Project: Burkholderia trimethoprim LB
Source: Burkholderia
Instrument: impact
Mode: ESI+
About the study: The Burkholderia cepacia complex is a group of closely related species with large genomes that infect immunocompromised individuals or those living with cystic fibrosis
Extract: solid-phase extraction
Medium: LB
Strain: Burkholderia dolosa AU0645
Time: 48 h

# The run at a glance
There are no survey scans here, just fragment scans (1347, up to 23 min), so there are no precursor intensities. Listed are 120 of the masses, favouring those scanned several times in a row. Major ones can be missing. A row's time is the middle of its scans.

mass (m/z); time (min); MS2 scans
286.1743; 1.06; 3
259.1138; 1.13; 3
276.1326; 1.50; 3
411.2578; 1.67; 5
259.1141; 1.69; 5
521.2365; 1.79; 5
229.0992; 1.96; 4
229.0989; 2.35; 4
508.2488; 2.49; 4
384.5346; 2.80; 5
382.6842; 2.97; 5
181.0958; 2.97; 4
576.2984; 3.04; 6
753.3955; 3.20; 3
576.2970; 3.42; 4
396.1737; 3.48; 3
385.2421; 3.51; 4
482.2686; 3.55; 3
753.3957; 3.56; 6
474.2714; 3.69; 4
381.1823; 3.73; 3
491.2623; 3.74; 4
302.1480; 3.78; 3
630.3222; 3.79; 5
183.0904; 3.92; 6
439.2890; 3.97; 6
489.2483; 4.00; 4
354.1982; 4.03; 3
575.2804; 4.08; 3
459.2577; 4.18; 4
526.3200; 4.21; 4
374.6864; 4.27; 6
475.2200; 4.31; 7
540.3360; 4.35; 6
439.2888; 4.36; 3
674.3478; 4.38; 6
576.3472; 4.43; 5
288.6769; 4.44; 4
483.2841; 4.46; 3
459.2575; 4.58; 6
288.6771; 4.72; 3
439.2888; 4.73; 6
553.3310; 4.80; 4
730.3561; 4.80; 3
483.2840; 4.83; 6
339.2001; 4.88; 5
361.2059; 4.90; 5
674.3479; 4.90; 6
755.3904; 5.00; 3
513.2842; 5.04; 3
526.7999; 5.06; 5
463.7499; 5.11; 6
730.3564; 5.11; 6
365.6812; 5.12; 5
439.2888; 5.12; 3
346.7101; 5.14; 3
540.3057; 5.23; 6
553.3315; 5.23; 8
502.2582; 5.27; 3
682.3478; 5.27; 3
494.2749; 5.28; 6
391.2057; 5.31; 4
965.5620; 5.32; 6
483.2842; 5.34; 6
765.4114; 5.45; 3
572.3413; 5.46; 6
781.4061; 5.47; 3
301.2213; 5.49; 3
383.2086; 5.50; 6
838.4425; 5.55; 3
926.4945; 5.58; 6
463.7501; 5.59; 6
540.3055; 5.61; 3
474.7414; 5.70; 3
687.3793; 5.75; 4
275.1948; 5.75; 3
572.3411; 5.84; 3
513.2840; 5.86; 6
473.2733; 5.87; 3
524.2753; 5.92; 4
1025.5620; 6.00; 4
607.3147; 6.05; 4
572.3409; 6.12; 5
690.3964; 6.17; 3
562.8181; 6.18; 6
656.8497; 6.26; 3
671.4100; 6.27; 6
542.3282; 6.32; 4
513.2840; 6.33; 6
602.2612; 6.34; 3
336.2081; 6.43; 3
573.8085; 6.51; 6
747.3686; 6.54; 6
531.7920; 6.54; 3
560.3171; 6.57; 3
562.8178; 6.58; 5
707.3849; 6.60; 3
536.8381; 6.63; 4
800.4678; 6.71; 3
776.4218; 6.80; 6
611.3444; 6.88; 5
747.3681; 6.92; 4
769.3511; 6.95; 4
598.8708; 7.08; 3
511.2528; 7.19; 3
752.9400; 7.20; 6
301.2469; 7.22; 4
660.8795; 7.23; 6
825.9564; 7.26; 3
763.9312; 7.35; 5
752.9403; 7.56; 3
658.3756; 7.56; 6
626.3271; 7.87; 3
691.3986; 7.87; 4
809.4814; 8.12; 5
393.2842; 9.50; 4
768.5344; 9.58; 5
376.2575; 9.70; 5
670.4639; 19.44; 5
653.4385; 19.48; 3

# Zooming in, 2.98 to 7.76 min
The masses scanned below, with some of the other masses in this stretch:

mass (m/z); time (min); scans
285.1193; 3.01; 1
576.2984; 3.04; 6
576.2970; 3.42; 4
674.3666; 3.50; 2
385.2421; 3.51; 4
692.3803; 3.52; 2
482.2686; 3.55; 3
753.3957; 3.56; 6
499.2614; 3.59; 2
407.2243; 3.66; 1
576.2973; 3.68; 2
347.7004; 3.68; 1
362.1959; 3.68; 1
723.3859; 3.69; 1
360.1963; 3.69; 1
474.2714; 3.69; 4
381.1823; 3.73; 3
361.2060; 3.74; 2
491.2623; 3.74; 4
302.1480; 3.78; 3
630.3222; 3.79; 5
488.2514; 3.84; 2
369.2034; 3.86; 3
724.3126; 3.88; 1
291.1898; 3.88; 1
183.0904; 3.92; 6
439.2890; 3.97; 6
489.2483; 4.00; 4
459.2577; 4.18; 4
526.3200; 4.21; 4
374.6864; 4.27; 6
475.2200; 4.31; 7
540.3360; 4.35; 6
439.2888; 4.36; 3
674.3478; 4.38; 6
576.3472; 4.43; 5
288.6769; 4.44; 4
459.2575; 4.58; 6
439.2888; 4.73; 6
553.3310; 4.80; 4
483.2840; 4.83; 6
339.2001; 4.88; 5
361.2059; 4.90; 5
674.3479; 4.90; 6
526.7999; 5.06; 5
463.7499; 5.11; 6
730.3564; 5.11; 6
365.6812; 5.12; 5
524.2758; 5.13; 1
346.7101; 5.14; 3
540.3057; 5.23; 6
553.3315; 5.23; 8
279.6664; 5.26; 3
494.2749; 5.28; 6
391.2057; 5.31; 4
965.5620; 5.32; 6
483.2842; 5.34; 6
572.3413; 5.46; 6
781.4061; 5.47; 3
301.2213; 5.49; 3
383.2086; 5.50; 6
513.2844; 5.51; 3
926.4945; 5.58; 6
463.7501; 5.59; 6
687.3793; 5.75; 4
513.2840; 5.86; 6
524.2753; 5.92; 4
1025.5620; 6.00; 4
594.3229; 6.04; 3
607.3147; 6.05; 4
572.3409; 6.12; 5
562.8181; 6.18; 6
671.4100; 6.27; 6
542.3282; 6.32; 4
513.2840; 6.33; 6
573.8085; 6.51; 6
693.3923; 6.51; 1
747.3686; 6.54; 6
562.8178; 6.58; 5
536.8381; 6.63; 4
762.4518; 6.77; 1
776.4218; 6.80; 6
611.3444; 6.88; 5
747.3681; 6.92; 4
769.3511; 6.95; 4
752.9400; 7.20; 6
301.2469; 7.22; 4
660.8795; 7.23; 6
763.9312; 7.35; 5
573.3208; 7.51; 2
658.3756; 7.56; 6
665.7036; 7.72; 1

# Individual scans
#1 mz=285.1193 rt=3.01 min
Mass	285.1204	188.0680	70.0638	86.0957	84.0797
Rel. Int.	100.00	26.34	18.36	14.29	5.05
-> Likely formula C14H18N2O3 ([M+Na]+, ion C14H18N2NaO3+). A better scan would help confirm this.
Fragment ions: m/z 70.0638 C4H8N+; m/z 84.0797 C5H10N+; m/z 86.0957 C5H12N+; m/z 188.0680 C9H11NNaO2+ loss of C5H7NO; m/z 285.1204 C14H18N2NaO3+ precursor

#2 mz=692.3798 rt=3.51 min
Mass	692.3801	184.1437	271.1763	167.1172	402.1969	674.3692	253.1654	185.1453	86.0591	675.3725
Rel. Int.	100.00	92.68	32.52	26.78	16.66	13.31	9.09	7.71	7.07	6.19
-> Losses from the precursor: H2O to 674.3692. Small ions: 167.1172 C9H15N2O+, 86.0591 C4H8NO+.

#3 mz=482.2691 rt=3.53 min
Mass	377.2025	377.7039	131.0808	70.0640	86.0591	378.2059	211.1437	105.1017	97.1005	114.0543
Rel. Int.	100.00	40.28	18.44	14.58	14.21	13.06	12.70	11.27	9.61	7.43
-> Small ions: 131.0808 C5H11N2O2+, 114.0543 C5H8NO2+, 105.1017 C4H13N2O+, 97.1005 C7H13+, 86.0591 C4H8NO+, 70.0640 C4H8N+.

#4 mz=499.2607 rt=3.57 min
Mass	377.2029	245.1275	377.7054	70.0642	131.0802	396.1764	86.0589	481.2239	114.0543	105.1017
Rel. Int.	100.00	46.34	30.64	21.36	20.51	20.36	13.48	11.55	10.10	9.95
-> Small ions: 131.0802 C5H11N2O2+, 114.0543 C5H8NO2+, 105.1017 C4H13N2O+, 86.0589 C4H8NO+, 70.0642 C4H8N+. Possible markers: 70.0642 (proline immonium).

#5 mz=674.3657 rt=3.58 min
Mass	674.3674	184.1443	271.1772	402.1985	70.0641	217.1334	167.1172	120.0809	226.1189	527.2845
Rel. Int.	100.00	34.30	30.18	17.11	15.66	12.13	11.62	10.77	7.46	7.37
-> Small ions: 167.1172 C9H15N2O+, 70.0641 C4H8N+. Possible markers: 70.0641 (proline immonium).

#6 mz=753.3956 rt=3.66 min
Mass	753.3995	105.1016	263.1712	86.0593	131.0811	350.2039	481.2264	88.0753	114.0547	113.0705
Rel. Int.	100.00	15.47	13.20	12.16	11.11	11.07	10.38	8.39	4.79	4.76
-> Small ions: 131.0811 C5H11N2O2+, 114.0547 C5H8NO2+, 113.0705 C5H9N2O+, 105.1016 C4H13N2O+, 88.0753 C4H10NO+, 86.0593 C4H8NO+.

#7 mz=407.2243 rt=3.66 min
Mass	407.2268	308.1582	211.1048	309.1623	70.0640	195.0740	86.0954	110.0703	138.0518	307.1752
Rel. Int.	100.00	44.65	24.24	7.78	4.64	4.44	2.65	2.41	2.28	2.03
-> Small ions: 110.0703 C5H8N3+, 86.0954 C5H12N+, 70.0640 C4H8N+.

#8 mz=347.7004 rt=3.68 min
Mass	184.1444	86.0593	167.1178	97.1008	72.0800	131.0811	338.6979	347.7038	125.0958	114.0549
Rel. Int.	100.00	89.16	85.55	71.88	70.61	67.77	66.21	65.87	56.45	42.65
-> Small ions: 131.0811 C5H11N2O2+, 125.0958 C8H13O+, 114.0549 C5H8NO2+, 97.1008 C7H13+, 86.0593 C4H8NO+, 72.0800 C4H10N+.

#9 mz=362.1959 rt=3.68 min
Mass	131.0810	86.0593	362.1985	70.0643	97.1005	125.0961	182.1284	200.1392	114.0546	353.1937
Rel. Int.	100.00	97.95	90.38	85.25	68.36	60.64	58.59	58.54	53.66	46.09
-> Small ions: 131.0810 C5H11N2O2+, 125.0961 C8H13O+, 114.0546 C5H8NO2+, 97.1005 C7H13+, 86.0593 C4H8NO+, 70.0643 C4H8N+. Possible markers: 70.0643 (proline immonium).

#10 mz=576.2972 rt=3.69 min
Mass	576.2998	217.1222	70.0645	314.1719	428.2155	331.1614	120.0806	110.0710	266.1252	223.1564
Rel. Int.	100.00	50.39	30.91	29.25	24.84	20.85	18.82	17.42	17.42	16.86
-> Small ions: 70.0645 C4H8N+. Possible markers: 70.0645 (proline immonium).

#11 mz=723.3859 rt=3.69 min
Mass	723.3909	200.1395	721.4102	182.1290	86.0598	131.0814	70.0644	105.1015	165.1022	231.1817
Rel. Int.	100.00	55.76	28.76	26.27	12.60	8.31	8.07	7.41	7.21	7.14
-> Small ions: 105.1015 C4H13N2O+, 86.0598 C4H8NO+, 70.0644 C4H8N+.

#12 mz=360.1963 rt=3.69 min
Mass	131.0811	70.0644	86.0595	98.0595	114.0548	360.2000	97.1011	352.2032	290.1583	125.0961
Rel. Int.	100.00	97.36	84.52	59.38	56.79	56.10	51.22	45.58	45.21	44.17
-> Small ions: 131.0811 C5H11N2O2+, 125.0961 C8H13O+, 114.0548 C5H8NO2+, 98.0595 C5H8NO+, 97.1011 C7H13+, 86.0595 C4H8NO+, 70.0644 C4H8N+. Possible markers: 70.0644 (proline immonium).

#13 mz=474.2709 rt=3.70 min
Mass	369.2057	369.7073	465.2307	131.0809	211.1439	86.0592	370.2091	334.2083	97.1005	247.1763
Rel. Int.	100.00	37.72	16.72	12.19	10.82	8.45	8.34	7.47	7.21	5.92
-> Small ions: 131.0809 C5H11N2O2+, 97.1005 C7H13+, 86.0592 C4H8NO+.

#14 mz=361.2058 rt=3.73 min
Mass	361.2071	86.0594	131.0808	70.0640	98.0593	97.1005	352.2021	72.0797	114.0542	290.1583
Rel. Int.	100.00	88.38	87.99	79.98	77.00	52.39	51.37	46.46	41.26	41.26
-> Ion formula probably C15H29N4O6+. The call may need more than this one scan.
Fragment ions: m/z 70.0640 C4H8N+; m/z 72.0797 C4H10N+; m/z 86.0594 C4H8NO+; m/z 97.1005 C7H13+; m/z 98.0593 C5H8NO+; m/z 114.0542 C5H8NO2+; m/z 131.0808 C5H11N2O2+; m/z 290.1583 C13H24NO6+ loss of C2H5N3; m/z 361.2071 C15H29N4O6+ precursor

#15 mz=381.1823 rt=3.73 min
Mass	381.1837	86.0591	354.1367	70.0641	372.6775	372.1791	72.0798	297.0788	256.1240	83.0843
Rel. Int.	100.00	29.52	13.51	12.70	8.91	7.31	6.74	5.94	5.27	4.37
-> Small ions: 86.0591 C4H8NO+, 72.0798 C4H10N+, 70.0641 C4H8N+. Possible markers: 70.0641 (proline immonium).

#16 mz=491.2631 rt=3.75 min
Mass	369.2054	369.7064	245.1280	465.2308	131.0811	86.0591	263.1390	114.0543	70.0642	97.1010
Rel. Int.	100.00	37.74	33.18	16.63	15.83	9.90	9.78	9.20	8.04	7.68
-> Small ions: 131.0811 C5H11N2O2+, 114.0543 C5H8NO2+, 97.1010 C7H13+, 86.0591 C4H8NO+, 70.0642 C4H8N+.

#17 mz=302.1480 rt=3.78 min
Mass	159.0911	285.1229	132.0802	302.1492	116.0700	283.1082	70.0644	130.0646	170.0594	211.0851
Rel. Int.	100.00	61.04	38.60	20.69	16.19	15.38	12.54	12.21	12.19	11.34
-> [M+H]+ of C16H19N3O3; probably trp-pro, NC(Cc1c[nH]c2ccccc12)C(=O)N1CCCC1C(=O)O or a near isomer. Class: Carboxylic acids and derivatives.
Fragment ions: m/z 70.0644 C4H8N+; m/z 116.0700 C5H10NO2+; m/z 130.0646 C9H8N+; m/z 132.0802 C9H10N+; m/z 159.0911 C10H11N2+; m/z 170.0594 C11H8NO+; m/z 211.0851 C13H11N2O+ loss of C3H9NO2; m/z 285.1229 C16H17N2O3+ loss of NH3; m/z 302.1492 C16H20N3O3+ precursor

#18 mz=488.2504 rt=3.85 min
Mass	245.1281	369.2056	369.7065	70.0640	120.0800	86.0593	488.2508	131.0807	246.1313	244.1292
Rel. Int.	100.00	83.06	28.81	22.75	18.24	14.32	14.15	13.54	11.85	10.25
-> Small ions: 131.0807 C5H11N2O2+, 86.0593 C4H8NO+, 70.0640 C4H8N+. Possible markers: 70.0640 (proline immonium).

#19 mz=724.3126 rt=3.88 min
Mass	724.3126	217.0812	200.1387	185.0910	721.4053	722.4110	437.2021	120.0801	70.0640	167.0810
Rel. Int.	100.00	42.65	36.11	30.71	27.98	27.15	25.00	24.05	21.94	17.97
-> Likely formula C31H45N7O13 ([M+H]+, ion C31H46N7O13+).
Fragment ions: m/z 70.0640 C4H8N+; m/z 167.0810 C8H11N2O2+; m/z 185.0910 C8H13N2O3+; m/z 200.1387 C9H18N3O2+; m/z 724.3126 C31H46N7O13+ precursor
Structure candidates for C31H45N7O13 [M+H]+, most likely first: CC(NC(=O)C(CCC(=O)O)NC(=O)C(N)CO)C(=O)N1CCCC1C(=O)NC(CO)C(=O)NC(Cc1ccccc1)C(=O)NC(CO)C(=O)O (in silico) 0.10; something else 0.90

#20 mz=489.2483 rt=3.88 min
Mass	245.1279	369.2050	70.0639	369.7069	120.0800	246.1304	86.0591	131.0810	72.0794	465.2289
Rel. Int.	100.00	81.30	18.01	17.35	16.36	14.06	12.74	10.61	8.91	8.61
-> Ion formula probably C28H33N4O4+. A better scan would help confirm this.
Fragment ions: m/z 70.0639 C4H8N+; m/z 86.0591 C4H8NO+; m/z 131.0810 C5H11N2O2+; m/z 245.1279 C14H17N2O2+

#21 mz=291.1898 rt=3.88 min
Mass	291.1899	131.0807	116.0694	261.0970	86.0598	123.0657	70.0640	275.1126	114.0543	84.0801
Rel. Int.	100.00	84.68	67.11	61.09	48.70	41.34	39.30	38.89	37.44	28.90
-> Likely formula C13H26N2O5 ([M+H]+, ion C13H27N2O5+).
Fragment ions: m/z 70.0640 C4H8N+; m/z 84.0801 C5H10N+; m/z 86.0598 C4H8NO+; m/z 114.0543 C5H8NO2+; m/z 116.0694 C5H10NO2+; m/z 131.0807 C5H11N2O2+; m/z 291.1899 C13H27N2O5+ precursor

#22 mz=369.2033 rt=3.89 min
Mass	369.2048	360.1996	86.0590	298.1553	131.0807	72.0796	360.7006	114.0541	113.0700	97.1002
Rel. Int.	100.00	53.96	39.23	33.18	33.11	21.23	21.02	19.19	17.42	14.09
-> Small ions: 131.0807 C5H11N2O2+, 114.0541 C5H8NO2+, 113.0700 C5H9N2O+, 97.1002 C7H13+, 86.0590 C4H8NO+, 72.0796 C4H10N+.

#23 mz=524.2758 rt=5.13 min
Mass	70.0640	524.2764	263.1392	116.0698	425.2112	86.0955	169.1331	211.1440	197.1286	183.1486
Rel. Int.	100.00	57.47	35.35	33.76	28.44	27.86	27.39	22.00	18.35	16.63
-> Small ions: 169.1331 C9H17N2O+, 116.0698 C5H10NO2+, 86.0955 C5H12N+, 70.0640 C4H8N+. Possible markers: 86.0955 (leucine or isoleucine immonium), 70.0640 (proline immonium).

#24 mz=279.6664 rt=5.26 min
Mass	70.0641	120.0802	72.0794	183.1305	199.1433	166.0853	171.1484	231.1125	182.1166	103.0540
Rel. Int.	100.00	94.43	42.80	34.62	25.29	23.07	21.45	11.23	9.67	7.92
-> Small ions: 70.0641 C4H8N+. Possible markers: 70.0641 (proline immonium).

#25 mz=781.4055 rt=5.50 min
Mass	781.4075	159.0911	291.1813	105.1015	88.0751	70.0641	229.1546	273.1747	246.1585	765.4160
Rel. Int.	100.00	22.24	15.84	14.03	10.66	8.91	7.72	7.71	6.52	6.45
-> Small ions: 159.0911 C10H11N2+, 105.1015 C4H13N2O+, 88.0751 C4H10NO+, 70.0641 C4H8N+. Possible markers: 159.0911 (tryptophan immonium), 70.0641 (proline immonium).

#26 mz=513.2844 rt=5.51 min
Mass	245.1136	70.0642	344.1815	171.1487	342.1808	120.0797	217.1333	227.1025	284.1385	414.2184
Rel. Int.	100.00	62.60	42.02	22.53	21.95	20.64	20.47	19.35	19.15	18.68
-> Small ions: 171.1487 C9H19N2O+, 70.0642 C4H8N+. Possible markers: 70.0642 (proline immonium).

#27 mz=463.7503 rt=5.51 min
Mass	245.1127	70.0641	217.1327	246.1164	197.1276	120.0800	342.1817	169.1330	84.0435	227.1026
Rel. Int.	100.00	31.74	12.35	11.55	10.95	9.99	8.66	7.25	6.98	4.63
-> Small ions: 169.1330 C9H17N2O+, 84.0435 C4H6NO+, 70.0641 C4H8N+. Possible markers: 70.0641 (proline immonium).

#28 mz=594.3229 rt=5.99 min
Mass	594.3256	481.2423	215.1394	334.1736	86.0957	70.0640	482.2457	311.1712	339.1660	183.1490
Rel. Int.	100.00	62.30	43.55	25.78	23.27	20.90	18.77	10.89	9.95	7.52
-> Ion formula probably C30H45N5NaO6+.
Fragment ions: m/z 70.0640 C4H8N+; m/z 86.0957 C5H12N+; m/z 183.1490 C10H19N2O+; m/z 215.1394 C13H20NaO+; m/z 334.1736 C17H24N3O4+; m/z 594.3256 C30H45N5NaO6+ precursor
Structure candidates for C30H45N5O6 [M+Na]+, most likely first: CC(C)CC(NC(=O)C(Cc1ccccc1)NC(=O)C1CCCN1C(=O)C1CCCN1C(=O)C(N)C(C)C)C(=O)O 0.13; something else 0.87

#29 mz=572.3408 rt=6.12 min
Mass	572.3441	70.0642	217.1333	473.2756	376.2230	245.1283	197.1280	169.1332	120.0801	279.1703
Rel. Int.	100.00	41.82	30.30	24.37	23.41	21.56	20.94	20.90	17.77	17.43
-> Tentatively CC(C)CC(NC(=O)C(Cc1ccccc1)NC(=O)C1CCCN1C(=O)C1CCCN1C(=O)C(N)C(C)C)C(=O)O or a related isomer (C30H45N5O6, [M+H]+). Class: Polypeptides.
Fragment ions: m/z 70.0642 C4H8N+; m/z 169.1332 C9H17N2O+; m/z 197.1280 C10H17N2O2+; m/z 217.1333 C13H17N2O+; m/z 245.1283 C14H17N2O2+; m/z 279.1703 C18H21N3+•; m/z 572.3441 C30H46N5O6+ precursor

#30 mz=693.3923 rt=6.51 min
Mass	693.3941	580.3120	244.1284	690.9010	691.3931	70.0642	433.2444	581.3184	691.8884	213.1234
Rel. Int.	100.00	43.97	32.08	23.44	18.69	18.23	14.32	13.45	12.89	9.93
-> Likely formula C35H54N6O7 ([M+Na]+, ion C35H54N6NaO7+). Another ion of the same compound would help confirm this.
Fragment ions: m/z 70.0642 C4H8N+; m/z 213.1234 C13H18NaO+; m/z 693.3941 C35H54N6NaO7+ precursor

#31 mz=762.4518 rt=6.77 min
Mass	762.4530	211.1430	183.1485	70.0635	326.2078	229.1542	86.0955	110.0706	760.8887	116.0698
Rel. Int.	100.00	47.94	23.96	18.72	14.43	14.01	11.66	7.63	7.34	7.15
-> Small ions: 116.0698 C5H10NO2+, 110.0706 C5H8N3+, 86.0955 C5H12N+. Possible markers: 110.0706 (histidine immonium), 86.0955 (leucine or isoleucine immonium).

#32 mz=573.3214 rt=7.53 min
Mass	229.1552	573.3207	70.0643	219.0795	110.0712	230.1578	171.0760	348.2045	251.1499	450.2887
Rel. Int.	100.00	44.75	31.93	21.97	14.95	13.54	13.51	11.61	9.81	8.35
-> Small ions: 70.0643 C4H8N+. Possible markers: 70.0643 (proline immonium).

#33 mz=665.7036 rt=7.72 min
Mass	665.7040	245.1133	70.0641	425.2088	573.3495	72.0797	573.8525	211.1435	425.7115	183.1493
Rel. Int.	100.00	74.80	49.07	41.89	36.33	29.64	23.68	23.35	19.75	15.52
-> Small ions: 72.0797 C4H10N+, 70.0641 C4H8N+. Possible markers: 70.0641 (proline immonium).

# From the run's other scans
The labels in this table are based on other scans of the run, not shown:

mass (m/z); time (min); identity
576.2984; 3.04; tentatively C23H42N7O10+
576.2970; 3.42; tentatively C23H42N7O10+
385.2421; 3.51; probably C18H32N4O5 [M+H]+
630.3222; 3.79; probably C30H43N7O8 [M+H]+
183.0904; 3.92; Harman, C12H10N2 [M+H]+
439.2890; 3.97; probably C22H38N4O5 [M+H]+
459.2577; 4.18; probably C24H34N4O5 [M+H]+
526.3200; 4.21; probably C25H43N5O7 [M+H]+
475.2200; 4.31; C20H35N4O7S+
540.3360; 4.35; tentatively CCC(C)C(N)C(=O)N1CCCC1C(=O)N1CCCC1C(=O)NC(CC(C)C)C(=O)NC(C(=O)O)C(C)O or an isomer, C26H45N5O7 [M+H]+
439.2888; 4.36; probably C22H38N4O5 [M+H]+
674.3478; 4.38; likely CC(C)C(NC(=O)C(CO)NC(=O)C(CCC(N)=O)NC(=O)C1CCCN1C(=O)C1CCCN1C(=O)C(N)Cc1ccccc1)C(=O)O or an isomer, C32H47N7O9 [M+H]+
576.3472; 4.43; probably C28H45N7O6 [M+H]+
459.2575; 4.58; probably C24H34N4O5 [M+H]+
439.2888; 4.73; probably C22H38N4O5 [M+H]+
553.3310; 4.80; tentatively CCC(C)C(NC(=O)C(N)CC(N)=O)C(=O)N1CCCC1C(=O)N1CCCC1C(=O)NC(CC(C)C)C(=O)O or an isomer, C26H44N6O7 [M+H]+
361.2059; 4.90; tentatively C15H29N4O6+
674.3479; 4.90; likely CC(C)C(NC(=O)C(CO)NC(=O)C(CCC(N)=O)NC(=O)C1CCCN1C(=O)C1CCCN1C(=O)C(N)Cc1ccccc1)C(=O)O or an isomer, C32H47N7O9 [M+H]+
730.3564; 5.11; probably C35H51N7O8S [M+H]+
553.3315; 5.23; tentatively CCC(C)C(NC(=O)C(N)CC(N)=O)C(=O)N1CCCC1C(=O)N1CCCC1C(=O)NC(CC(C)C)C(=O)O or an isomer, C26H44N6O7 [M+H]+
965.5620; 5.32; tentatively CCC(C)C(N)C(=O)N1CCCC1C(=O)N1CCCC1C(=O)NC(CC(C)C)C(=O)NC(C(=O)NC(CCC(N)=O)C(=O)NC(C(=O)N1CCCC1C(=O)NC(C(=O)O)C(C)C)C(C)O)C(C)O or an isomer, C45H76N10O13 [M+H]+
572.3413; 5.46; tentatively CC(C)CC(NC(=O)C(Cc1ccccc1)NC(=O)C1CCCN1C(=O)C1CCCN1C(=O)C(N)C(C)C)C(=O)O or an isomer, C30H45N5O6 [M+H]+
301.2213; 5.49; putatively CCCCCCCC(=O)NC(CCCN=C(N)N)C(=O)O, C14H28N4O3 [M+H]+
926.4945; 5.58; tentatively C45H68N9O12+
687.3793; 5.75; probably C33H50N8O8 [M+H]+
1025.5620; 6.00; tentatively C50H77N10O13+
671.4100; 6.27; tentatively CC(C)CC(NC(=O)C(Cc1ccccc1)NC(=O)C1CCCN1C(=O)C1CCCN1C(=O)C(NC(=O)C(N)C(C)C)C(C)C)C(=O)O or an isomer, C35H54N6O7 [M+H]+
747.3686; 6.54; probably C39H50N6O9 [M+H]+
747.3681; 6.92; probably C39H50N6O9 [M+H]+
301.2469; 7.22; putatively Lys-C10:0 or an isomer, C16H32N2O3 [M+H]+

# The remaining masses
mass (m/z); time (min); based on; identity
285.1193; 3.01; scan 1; probably C14H18N2O3 [M+Na]+
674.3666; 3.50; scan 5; not assigned
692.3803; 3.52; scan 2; not assigned
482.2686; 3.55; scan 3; not assigned
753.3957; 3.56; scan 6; not assigned
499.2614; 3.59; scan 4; not assigned
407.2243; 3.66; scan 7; not assigned
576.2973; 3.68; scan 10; not assigned
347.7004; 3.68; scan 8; not assigned
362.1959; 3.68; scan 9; not assigned
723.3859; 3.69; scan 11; not assigned
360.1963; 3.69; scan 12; not assigned
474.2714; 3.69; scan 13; not assigned
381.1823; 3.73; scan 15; not assigned
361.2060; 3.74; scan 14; tentatively C15H29N4O6+
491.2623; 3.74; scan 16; not assigned
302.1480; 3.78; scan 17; likely trp-pro or an isomer, C16H19N3O3 [M+H]+
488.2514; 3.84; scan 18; not assigned
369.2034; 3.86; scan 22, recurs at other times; not assigned (perhaps background, or a peak's tail)
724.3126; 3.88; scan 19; probably C31H45N7O13 [M+H]+
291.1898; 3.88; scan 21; probably C13H26N2O5 [M+H]+
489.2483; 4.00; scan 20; tentatively C28H33N4O4+
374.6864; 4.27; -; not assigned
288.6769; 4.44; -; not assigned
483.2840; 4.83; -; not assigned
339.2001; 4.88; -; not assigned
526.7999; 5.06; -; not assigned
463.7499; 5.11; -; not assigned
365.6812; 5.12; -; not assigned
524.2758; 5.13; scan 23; not assigned
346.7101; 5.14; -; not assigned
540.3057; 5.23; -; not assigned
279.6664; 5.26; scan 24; not assigned
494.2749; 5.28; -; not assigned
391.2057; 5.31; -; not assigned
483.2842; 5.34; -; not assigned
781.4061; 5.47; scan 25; not assigned
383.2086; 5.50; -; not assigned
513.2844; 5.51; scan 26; not assigned
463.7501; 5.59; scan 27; not assigned
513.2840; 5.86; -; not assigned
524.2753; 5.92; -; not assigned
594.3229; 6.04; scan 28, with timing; probably [M+Na]+ of the molecule that gives 572.3409 (C30H45N5O6)
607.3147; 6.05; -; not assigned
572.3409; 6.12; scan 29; tentatively CC(C)CC(NC(=O)C(Cc1ccccc1)NC(=O)C1CCCN1C(=O)C1CCCN1C(=O)C(N)C(C)C)C(=O)O or an isomer, C30H45N5O6 [M+H]+
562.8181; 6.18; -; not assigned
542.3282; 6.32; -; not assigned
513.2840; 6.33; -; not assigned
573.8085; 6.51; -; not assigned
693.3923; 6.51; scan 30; probably C35H54N6O7 [M+Na]+
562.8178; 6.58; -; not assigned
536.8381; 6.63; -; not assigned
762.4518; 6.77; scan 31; not assigned
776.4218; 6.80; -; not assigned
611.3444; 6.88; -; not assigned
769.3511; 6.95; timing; probably [M+Na]+ of the molecule that gives 747.3681 (C39H50N6O9)
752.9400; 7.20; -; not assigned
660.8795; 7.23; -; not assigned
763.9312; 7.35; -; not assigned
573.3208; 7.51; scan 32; not assigned
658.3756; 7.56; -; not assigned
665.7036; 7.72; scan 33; not assigned

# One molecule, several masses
- At 6.12 min, 2 masses probably come from one molecule, tentatively CC(C)CC(NC(=O)C(Cc1ccccc1)NC(=O)C1CCCN1C(=O)C1CCCN1C(=O)C(N)C(C)C)C(=O)O or an isomer (C30H45N5O6): 572.3409 [M+H]+ and 594.3229 [M+Na]+.
- At 6.92 min, 2 masses probably come from one molecule, C39H50N6O9: 747.3681 [M+H]+ and 769.3511 [M+Na]+.